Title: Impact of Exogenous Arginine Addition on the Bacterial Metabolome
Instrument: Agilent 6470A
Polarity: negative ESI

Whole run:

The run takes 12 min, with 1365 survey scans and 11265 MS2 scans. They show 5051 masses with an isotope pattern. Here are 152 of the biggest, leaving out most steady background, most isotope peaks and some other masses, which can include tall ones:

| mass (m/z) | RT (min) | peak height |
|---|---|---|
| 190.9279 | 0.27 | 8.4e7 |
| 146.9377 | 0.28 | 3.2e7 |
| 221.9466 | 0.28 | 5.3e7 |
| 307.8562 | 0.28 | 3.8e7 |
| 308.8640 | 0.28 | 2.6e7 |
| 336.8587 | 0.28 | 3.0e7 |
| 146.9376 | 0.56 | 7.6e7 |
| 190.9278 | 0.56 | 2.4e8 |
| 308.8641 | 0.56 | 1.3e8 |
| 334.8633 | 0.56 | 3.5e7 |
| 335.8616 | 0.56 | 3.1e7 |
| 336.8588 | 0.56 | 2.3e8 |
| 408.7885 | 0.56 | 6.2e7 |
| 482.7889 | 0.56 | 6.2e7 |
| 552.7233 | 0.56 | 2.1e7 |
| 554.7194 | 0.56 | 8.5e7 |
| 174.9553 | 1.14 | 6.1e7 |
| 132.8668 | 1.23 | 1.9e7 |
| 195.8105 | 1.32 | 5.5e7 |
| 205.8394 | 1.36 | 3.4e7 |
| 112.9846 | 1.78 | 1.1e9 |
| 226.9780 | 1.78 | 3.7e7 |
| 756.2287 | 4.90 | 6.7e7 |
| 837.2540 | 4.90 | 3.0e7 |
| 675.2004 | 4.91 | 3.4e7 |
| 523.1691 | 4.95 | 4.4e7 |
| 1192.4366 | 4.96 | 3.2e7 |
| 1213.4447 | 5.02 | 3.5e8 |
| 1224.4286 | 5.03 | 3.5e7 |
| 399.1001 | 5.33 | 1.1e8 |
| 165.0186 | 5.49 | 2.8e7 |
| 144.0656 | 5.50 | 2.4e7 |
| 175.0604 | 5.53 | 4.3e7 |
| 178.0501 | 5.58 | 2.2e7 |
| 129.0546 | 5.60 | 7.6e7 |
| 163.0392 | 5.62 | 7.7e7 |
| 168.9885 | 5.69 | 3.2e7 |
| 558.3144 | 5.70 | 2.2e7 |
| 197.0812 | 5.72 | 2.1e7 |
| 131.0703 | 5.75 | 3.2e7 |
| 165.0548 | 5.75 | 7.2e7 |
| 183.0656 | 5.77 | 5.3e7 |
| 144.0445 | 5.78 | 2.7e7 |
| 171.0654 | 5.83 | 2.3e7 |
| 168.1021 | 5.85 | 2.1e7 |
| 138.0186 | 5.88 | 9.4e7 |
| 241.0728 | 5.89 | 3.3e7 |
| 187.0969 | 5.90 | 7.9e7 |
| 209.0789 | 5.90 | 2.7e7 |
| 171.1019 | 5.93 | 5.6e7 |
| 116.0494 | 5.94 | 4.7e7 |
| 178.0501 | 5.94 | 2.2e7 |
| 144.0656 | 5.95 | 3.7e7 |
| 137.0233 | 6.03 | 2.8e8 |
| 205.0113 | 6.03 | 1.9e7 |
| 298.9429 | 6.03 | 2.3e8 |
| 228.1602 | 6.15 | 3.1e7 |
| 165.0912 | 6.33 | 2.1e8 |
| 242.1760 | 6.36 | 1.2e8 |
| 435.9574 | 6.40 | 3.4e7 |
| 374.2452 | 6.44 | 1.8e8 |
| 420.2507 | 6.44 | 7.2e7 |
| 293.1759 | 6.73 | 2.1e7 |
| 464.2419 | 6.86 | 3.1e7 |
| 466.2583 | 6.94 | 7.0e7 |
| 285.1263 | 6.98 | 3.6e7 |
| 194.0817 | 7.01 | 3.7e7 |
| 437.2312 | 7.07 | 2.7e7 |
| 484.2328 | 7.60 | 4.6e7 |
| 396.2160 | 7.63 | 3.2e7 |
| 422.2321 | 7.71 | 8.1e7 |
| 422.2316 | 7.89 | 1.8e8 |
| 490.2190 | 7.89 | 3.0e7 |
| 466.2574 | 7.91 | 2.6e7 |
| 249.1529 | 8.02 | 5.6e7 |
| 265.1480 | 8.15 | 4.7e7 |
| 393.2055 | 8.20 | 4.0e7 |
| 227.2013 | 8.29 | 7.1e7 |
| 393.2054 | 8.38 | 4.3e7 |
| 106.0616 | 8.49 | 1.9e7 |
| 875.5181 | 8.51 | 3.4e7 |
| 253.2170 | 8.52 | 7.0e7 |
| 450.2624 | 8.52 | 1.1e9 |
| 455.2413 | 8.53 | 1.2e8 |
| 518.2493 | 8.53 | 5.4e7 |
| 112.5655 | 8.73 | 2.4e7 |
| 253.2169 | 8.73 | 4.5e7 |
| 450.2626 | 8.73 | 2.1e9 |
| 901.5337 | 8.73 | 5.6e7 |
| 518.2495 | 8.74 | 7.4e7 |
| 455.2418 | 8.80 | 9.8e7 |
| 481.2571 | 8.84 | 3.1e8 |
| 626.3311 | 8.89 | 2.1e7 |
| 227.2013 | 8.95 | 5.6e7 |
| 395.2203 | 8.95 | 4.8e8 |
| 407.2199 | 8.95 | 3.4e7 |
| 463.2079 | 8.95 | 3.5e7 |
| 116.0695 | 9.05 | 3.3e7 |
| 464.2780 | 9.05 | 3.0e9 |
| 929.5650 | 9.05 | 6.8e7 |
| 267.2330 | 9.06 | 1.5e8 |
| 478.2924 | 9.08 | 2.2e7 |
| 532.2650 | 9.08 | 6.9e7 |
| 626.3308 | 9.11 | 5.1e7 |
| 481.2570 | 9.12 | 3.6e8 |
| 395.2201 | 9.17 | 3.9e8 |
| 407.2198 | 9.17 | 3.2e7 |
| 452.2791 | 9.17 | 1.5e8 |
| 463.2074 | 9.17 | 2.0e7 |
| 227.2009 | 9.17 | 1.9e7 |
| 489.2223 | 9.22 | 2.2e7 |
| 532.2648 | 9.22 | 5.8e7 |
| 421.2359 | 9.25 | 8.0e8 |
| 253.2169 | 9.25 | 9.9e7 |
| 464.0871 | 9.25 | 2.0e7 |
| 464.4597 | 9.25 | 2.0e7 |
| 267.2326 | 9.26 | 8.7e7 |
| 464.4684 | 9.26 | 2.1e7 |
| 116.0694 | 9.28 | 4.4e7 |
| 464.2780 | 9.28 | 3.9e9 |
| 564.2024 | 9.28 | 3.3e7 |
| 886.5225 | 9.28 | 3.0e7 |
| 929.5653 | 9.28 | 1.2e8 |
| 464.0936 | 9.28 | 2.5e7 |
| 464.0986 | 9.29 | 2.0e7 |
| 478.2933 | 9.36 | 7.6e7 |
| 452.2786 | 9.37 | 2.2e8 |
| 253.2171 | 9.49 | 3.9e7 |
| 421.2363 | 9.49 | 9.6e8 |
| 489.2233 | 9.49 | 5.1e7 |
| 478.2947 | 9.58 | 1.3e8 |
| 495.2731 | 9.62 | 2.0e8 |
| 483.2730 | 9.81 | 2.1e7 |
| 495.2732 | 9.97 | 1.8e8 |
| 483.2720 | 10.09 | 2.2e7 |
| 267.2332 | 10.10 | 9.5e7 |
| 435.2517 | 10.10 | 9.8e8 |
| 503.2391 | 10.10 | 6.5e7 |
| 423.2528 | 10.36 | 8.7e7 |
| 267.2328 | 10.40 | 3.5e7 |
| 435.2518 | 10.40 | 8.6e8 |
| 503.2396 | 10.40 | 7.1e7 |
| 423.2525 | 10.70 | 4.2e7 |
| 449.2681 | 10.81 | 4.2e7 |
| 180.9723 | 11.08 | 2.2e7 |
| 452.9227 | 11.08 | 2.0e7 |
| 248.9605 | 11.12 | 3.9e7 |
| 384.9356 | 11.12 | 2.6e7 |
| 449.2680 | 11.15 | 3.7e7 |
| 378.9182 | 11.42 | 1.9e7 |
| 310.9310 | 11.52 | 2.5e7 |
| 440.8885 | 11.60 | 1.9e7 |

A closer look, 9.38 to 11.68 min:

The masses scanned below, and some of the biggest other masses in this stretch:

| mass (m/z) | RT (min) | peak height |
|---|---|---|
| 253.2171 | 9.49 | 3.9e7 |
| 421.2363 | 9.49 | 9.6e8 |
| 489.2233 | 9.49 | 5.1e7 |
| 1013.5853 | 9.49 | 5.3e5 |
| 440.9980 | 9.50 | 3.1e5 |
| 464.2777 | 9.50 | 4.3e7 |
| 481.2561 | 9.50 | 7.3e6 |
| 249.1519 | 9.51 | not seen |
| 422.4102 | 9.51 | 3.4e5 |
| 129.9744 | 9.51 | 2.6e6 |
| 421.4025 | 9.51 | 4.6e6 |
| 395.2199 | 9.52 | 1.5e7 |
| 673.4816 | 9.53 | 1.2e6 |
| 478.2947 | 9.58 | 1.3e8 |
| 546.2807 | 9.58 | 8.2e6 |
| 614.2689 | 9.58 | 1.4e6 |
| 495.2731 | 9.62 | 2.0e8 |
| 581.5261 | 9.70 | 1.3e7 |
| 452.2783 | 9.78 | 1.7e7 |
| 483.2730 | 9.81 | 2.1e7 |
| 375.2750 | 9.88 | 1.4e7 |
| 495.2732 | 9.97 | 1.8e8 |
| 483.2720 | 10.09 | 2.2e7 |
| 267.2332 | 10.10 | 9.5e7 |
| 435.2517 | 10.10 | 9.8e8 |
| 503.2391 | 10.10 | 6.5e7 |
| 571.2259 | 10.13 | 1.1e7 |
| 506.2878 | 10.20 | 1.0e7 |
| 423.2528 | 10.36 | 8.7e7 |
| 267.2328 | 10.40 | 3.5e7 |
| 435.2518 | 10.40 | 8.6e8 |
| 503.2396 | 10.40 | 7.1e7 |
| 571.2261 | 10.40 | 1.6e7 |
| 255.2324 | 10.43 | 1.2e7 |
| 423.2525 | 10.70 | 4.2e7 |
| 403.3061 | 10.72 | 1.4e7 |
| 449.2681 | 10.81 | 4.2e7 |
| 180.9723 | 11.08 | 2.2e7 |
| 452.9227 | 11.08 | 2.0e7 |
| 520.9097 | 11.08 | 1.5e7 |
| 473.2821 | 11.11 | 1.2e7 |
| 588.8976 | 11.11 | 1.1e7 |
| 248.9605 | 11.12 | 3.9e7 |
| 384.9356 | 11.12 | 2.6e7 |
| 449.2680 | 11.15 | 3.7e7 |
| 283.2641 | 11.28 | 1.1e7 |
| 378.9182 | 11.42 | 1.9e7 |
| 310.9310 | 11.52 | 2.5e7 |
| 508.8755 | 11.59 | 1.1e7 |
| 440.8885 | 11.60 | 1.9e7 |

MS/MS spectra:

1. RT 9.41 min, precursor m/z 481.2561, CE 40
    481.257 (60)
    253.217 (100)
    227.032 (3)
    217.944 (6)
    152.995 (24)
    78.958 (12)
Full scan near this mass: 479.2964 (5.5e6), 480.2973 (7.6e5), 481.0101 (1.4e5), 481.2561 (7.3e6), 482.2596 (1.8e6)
[M-H]- of LPG 16:1, C22H43O9P (rule-based lipid annotation).
Annotated peaks:
481.257 = C22H42O9P- precursor
253.217 = C16H29O2-
152.995 = C3H6O5P-
78.958 = O3P-

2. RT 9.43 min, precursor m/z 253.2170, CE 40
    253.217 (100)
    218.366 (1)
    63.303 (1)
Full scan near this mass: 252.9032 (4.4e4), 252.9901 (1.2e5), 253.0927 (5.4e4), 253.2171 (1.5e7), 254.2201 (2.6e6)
Best ion formula, uncertain: C16H29O2-. A better scan would help confirm this.

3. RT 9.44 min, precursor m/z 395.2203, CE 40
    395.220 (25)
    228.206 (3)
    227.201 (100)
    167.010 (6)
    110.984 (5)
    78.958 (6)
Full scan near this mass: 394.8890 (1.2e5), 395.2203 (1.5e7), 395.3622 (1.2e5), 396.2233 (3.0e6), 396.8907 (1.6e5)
C18H36O7P-; most likely C18H37O7P as [M-H]-. No structure assigned. Likely class: Glycerophospholipids.
Chance of each structure for C18H37O7P [M-H]-:
CCCCCCCCCCCCCC(=O)OCC(O)COP(=O)(O)OC (in silico): 0.14
(2-methoxy-3-phosphonooxypropyl) tetradecanoate, CCCCCCCCCCCCCC(=O)OCC(COP(=O)(O)O)OC: 0.05
CCCCCCCCCCCCCC(=O)OC(CO)COP(=O)(O)OC (in silico): 0.04
none of these: 0.77
Annotated peaks:
395.220 = C18H36O7P- precursor
227.201 = C14H27O2- loss of C4H9O5P
167.010 = C4H8O5P-
110.984 = CH4O4P-
78.958 = O3P-

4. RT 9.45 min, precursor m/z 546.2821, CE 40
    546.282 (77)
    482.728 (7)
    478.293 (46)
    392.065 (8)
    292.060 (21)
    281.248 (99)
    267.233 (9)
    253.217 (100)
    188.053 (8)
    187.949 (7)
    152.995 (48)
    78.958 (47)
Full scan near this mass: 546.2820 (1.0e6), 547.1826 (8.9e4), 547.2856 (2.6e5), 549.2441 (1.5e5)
Ion formula C24H46NNaO9P-; adduct and structure open. Another ion of the same compound would help confirm this.
Annotated peaks:
546.282 = C24H46NNaO9P- precursor
281.248 = C18H33O2-
267.233 = C17H31O2-
253.217 = C16H29O2-
188.053 = C5H11NNaO5-
78.958 = O3P-

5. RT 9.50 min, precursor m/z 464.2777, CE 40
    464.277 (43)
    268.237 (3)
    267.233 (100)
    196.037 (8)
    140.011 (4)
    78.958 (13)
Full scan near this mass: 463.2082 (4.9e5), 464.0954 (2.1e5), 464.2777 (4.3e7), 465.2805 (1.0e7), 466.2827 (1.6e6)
LPE 17:1, C22H44NO7P, [M-H]-; lysophosphatidylethanolamine by its class-specific fragments.
Annotated peaks:
464.277 = C22H43NO7P- precursor
267.233 = C17H31O2- loss of C5H12NO5P
196.037 = C5H11NO5P-
78.958 = O3P-

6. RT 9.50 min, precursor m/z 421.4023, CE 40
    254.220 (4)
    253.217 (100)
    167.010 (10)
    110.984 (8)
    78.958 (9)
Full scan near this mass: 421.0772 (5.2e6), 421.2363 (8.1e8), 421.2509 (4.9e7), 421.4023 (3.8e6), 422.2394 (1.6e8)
C28H53O2-; most likely C28H54O2 as [M-H]-. No structure assigned. Likely class: Fatty Acyls. A better scan would help confirm this. The spectrum may be mixed.
Chance of each structure for C28H54O2 [M-H]-:
dodecyl hexadec-11-enoate, CCCCC=CCCCCCCCCCC(=O)OCCCCCCCCCCCC: 0.26
none of these: 0.74
Annotated peaks:
253.217 = C16H29O2- loss of C12H24

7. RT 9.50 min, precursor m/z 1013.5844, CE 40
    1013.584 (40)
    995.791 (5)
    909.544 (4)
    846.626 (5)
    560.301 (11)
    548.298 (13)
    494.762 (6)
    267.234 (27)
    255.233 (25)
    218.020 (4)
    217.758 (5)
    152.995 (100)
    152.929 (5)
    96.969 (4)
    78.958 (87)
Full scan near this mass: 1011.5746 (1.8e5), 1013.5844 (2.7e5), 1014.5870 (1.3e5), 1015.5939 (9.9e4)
C48H91N2O16P2-; most likely C24H46NO8P as [2M-H]-. No structure assigned. Likely class: Glycerophospholipids. Another ion of the same compound would help confirm this.
Annotated peaks:
1013.584 = C48H91N2O16P2- precursor
267.234 = C17H31O2-
255.233 = C16H31O2-
218.020 = C7H9NO5P-
96.969 = H2O4P-
78.958 = O3P-

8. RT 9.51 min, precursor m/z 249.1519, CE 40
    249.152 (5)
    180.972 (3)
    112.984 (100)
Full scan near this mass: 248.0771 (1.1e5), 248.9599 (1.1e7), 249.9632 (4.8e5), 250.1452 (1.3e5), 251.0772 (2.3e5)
Ion formula C12H25O3S-; adduct and structure open. Some main peaks are unassigned, so the spectrum may be mixed.

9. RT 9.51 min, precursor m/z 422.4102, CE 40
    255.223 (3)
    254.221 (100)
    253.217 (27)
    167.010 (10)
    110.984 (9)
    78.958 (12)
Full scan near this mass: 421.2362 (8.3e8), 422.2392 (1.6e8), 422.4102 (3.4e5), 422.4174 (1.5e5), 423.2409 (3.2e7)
Best ion formula, uncertain: C28H53O2-. The selected precursor is its M+1 isotope peak. The spectrum may be mixed.

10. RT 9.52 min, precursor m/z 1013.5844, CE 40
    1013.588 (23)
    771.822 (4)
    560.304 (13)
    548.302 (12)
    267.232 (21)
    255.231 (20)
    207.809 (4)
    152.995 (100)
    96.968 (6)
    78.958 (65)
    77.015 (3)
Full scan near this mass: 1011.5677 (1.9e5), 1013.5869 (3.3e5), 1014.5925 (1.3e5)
C48H91N2O16P2-; most likely C24H46NO8P as [2M-H]-. No structure assigned. Likely class: Glycerophospholipids. Another ion of the same compound would help confirm this.
Annotated peaks:
1013.588 = C48H91N2O16P2- precursor
560.304 = C27H46NO11-
267.232 = C17H31O2-
255.231 = C16H31O2-
96.968 = H2O4P-
78.958 = O3P-

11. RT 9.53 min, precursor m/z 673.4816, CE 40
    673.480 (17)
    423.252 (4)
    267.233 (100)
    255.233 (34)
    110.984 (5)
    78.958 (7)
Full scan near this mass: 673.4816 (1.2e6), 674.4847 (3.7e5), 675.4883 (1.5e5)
C37H70O8P-; most likely C37H71O8P as [M-H]-. No structure assigned. Likely class: Glycerophospholipids.
Chance of each structure for C37H71O8P [M-H]-:
CCCCCCCC=CCCCCCCCC(=O)OC(COC(=O)CCCCCCCCCCCCCCC)COP(=O)(O)OC: 0.16
none of these: 0.84
Annotated peaks:
673.480 = C37H70O8P- precursor
423.252 = C20H40O7P-
267.233 = C17H31O2-
255.233 = C16H31O2-
110.984 = CH4O4P-
78.958 = O3P-

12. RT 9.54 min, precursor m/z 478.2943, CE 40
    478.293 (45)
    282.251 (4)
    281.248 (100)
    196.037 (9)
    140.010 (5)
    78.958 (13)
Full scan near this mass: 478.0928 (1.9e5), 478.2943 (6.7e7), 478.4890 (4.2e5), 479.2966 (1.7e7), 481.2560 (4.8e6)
Fragments are those of a lysophosphatidylethanolamine. Mass fits LPE 18:1, C23H46NO7P, as [M-H]-.
Annotated peaks:
478.293 = C23H45NO7P- precursor
281.248 = C18H33O2- loss of C5H12NO5P
196.037 = C5H11NO5P-
140.010 = C2H7NO4P-
78.958 = O3P-

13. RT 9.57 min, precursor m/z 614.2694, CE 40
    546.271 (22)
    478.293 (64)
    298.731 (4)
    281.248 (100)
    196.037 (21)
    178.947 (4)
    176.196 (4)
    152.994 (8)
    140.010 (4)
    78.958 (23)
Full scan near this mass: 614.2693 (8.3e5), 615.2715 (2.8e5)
Best ion formula, uncertain: C27H46NNaO11P-. Another ion of the same compound would help confirm this.
Annotated peaks:
281.248 = C18H33O2-
78.958 = O3P-

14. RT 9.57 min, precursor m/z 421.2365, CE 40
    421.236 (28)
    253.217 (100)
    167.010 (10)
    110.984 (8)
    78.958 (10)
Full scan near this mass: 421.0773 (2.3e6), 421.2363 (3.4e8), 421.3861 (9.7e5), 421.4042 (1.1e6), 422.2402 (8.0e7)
C20H38O7P-; most likely C20H39O7P as [M-H]-. No structure assigned. Likely class: Glycerophospholipids. A better scan would help confirm this.
Chance of each structure for C20H39O7P [M-H]-:
CCCCCCC=CCCCCCCCC(=O)OCC(O)COP(=O)(O)OC (in silico): 0.16
CCCCCCC=CCCCCCCCC(=O)OC(CO)COP(=O)(O)OC (in silico): 0.03
none of these: 0.81
Annotated peaks:
421.236 = C20H38O7P- precursor
253.217 = C16H29O2- loss of C4H9O5P
167.010 = C4H8O5P-
110.984 = CH4O4P-
78.958 = O3P-

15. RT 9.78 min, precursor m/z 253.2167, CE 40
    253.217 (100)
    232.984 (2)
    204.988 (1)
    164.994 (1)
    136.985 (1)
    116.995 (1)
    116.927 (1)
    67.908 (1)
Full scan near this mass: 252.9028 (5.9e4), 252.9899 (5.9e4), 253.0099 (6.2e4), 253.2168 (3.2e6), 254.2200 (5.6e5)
This mass peaks at the same time as that of scan 14, which has this ion among its fragments, so it may be a piece formed before the scan. Without that clue: Best ion formula, uncertain: C16H29O2-. May be an in-source fragment.

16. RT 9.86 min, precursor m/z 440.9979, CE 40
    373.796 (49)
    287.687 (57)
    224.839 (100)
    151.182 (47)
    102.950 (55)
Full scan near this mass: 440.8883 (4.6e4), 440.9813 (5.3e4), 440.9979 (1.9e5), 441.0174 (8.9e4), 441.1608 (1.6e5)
Likely inorganic or metal-containing ion. The spectrum may be mixed.

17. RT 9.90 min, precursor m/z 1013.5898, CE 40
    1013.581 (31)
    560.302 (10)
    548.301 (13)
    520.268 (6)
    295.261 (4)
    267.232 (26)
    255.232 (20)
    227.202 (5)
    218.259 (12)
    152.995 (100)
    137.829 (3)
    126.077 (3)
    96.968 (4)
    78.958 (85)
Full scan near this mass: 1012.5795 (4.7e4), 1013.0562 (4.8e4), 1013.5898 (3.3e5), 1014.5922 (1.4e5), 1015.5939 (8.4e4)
C48H91N2O16P2-; most likely C24H46NO8P as [2M-H]-. No structure assigned. Another ion of the same compound would help confirm this.
Annotated peaks:
1013.581 = C48H91N2O16P2- precursor
267.232 = C17H31O2-
255.232 = C16H31O2-
227.202 = C14H27O2-
78.958 = O3P-

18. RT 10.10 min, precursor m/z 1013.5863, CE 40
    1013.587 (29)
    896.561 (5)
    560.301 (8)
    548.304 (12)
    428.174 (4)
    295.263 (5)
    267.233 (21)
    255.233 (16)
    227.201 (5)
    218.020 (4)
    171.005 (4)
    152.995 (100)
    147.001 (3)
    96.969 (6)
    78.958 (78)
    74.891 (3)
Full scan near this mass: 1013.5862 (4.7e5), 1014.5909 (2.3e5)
Best ion formula, uncertain: C48H91N2O16P2-. Another ion of the same compound would help confirm this.
Annotated peaks:
1013.587 = C48H91N2O16P2- precursor
295.263 = C19H35O2-
267.233 = C17H31O2-
255.233 = C16H31O2-
227.201 = C14H27O2-
96.969 = H2O4P-
78.958 = O3P-

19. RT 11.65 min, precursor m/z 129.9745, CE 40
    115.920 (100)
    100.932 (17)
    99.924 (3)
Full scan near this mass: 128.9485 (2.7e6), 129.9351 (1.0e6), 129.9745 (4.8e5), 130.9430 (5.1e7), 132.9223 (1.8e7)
Likely inorganic or metal-containing ion. The spectrum may be mixed.

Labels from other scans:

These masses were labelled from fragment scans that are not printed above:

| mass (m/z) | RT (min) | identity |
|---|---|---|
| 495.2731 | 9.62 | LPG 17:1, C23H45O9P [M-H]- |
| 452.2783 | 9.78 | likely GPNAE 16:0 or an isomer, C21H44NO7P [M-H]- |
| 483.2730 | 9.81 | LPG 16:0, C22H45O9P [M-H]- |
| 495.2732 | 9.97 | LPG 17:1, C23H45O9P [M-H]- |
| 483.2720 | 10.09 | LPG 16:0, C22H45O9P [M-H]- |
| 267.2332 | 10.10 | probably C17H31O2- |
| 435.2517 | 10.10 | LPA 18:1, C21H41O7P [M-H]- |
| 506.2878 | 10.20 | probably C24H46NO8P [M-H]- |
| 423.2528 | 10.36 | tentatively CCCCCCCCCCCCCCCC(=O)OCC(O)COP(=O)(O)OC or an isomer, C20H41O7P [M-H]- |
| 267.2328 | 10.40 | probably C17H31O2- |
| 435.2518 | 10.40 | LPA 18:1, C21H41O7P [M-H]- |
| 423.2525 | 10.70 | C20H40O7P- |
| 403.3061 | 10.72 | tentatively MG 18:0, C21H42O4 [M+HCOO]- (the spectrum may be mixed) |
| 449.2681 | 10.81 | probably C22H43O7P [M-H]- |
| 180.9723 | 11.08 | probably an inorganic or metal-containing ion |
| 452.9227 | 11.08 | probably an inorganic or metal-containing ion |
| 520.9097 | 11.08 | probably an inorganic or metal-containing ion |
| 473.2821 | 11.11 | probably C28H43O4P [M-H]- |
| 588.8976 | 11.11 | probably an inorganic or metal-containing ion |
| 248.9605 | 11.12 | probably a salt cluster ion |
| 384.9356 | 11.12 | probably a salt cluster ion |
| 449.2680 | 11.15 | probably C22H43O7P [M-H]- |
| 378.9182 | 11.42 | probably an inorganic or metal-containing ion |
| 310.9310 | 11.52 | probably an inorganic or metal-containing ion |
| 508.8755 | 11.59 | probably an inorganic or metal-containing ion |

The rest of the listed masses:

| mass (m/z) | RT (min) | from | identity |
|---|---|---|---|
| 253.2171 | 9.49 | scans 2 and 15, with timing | C16H29O2-, probably an in-source fragment of the molecule that gives 421.2363 (C20H39O7P) |
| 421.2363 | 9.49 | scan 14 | probably C20H39O7P [M-H]- |
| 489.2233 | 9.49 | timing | probably [M-H+HCOONa]- of the molecule that gives 421.2363 (C20H39O7P) |
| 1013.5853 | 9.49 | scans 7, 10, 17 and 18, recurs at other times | probably C24H46NO8P [2M-H]- (perhaps background, or a peak's tail) |
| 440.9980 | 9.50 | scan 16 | probably an inorganic or metal-containing ion |
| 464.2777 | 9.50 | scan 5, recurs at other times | LPE 17:1, C22H44NO7P [M-H]- (perhaps background, or a peak's tail) |
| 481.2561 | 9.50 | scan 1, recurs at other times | LPG 16:1, C22H43O9P [M-H]- (perhaps background, or a peak's tail) |
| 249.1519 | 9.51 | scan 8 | probably C12H25O3S- (the spectrum may be mixed) (not in the survey scan, so doubtful) |
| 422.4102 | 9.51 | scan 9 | perhaps an isotope peak of C28H53O2- |
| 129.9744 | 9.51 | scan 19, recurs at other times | probably an inorganic or metal-containing ion (perhaps background, or a peak's tail) |
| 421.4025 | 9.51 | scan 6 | probably C28H54O2 [M-H]- (the spectrum may be mixed) |
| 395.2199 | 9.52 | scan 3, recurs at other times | probably C18H37O7P [M-H]- (perhaps background, or a peak's tail) |
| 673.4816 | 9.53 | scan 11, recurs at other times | probably C37H71O8P [M-H]- (perhaps background, or a peak's tail) |
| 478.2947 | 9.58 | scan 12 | LPE 18:1, C23H46NO7P [M-H]- |
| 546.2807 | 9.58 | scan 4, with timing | probably [M-H+HCOONa]- of the molecule that gives 478.2947 (LPE 18:1) |
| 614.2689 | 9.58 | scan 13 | tentatively C27H46NNaO11P- |
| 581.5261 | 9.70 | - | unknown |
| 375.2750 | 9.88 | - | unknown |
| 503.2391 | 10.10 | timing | probably [M-H+HCOONa]- of the molecule that gives 435.2517 (LPA 18:1) |
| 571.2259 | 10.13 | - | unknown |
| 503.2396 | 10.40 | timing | probably [M-H+HCOONa]- of the molecule that gives 435.2518 (LPA 18:1) |
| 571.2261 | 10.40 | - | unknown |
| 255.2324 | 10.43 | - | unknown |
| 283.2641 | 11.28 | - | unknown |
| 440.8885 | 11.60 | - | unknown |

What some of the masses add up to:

- At 9.49 min, 3 masses probably come from one molecule, C20H39O7P: 421.2363 [M-H]-, 489.2233 [M-H+HCOONa]- and 253.2171 fragment.
- At 9.58 min, 2 masses probably come from one molecule, LPE 18:1 (C23H46NO7P): 478.2947 [M-H]- and 546.2807 [M-H+HCOONa]-.
- At 10.10 min, 2 masses probably come from one molecule, LPA 18:1 (C21H41O7P): 435.2517 [M-H]- and 503.2391 [M-H+HCOONa]-.
- At 10.40 min, 2 masses probably come from one molecule, LPA 18:1 (C21H41O7P): 435.2518 [M-H]- and 503.2396 [M-H+HCOONa]-.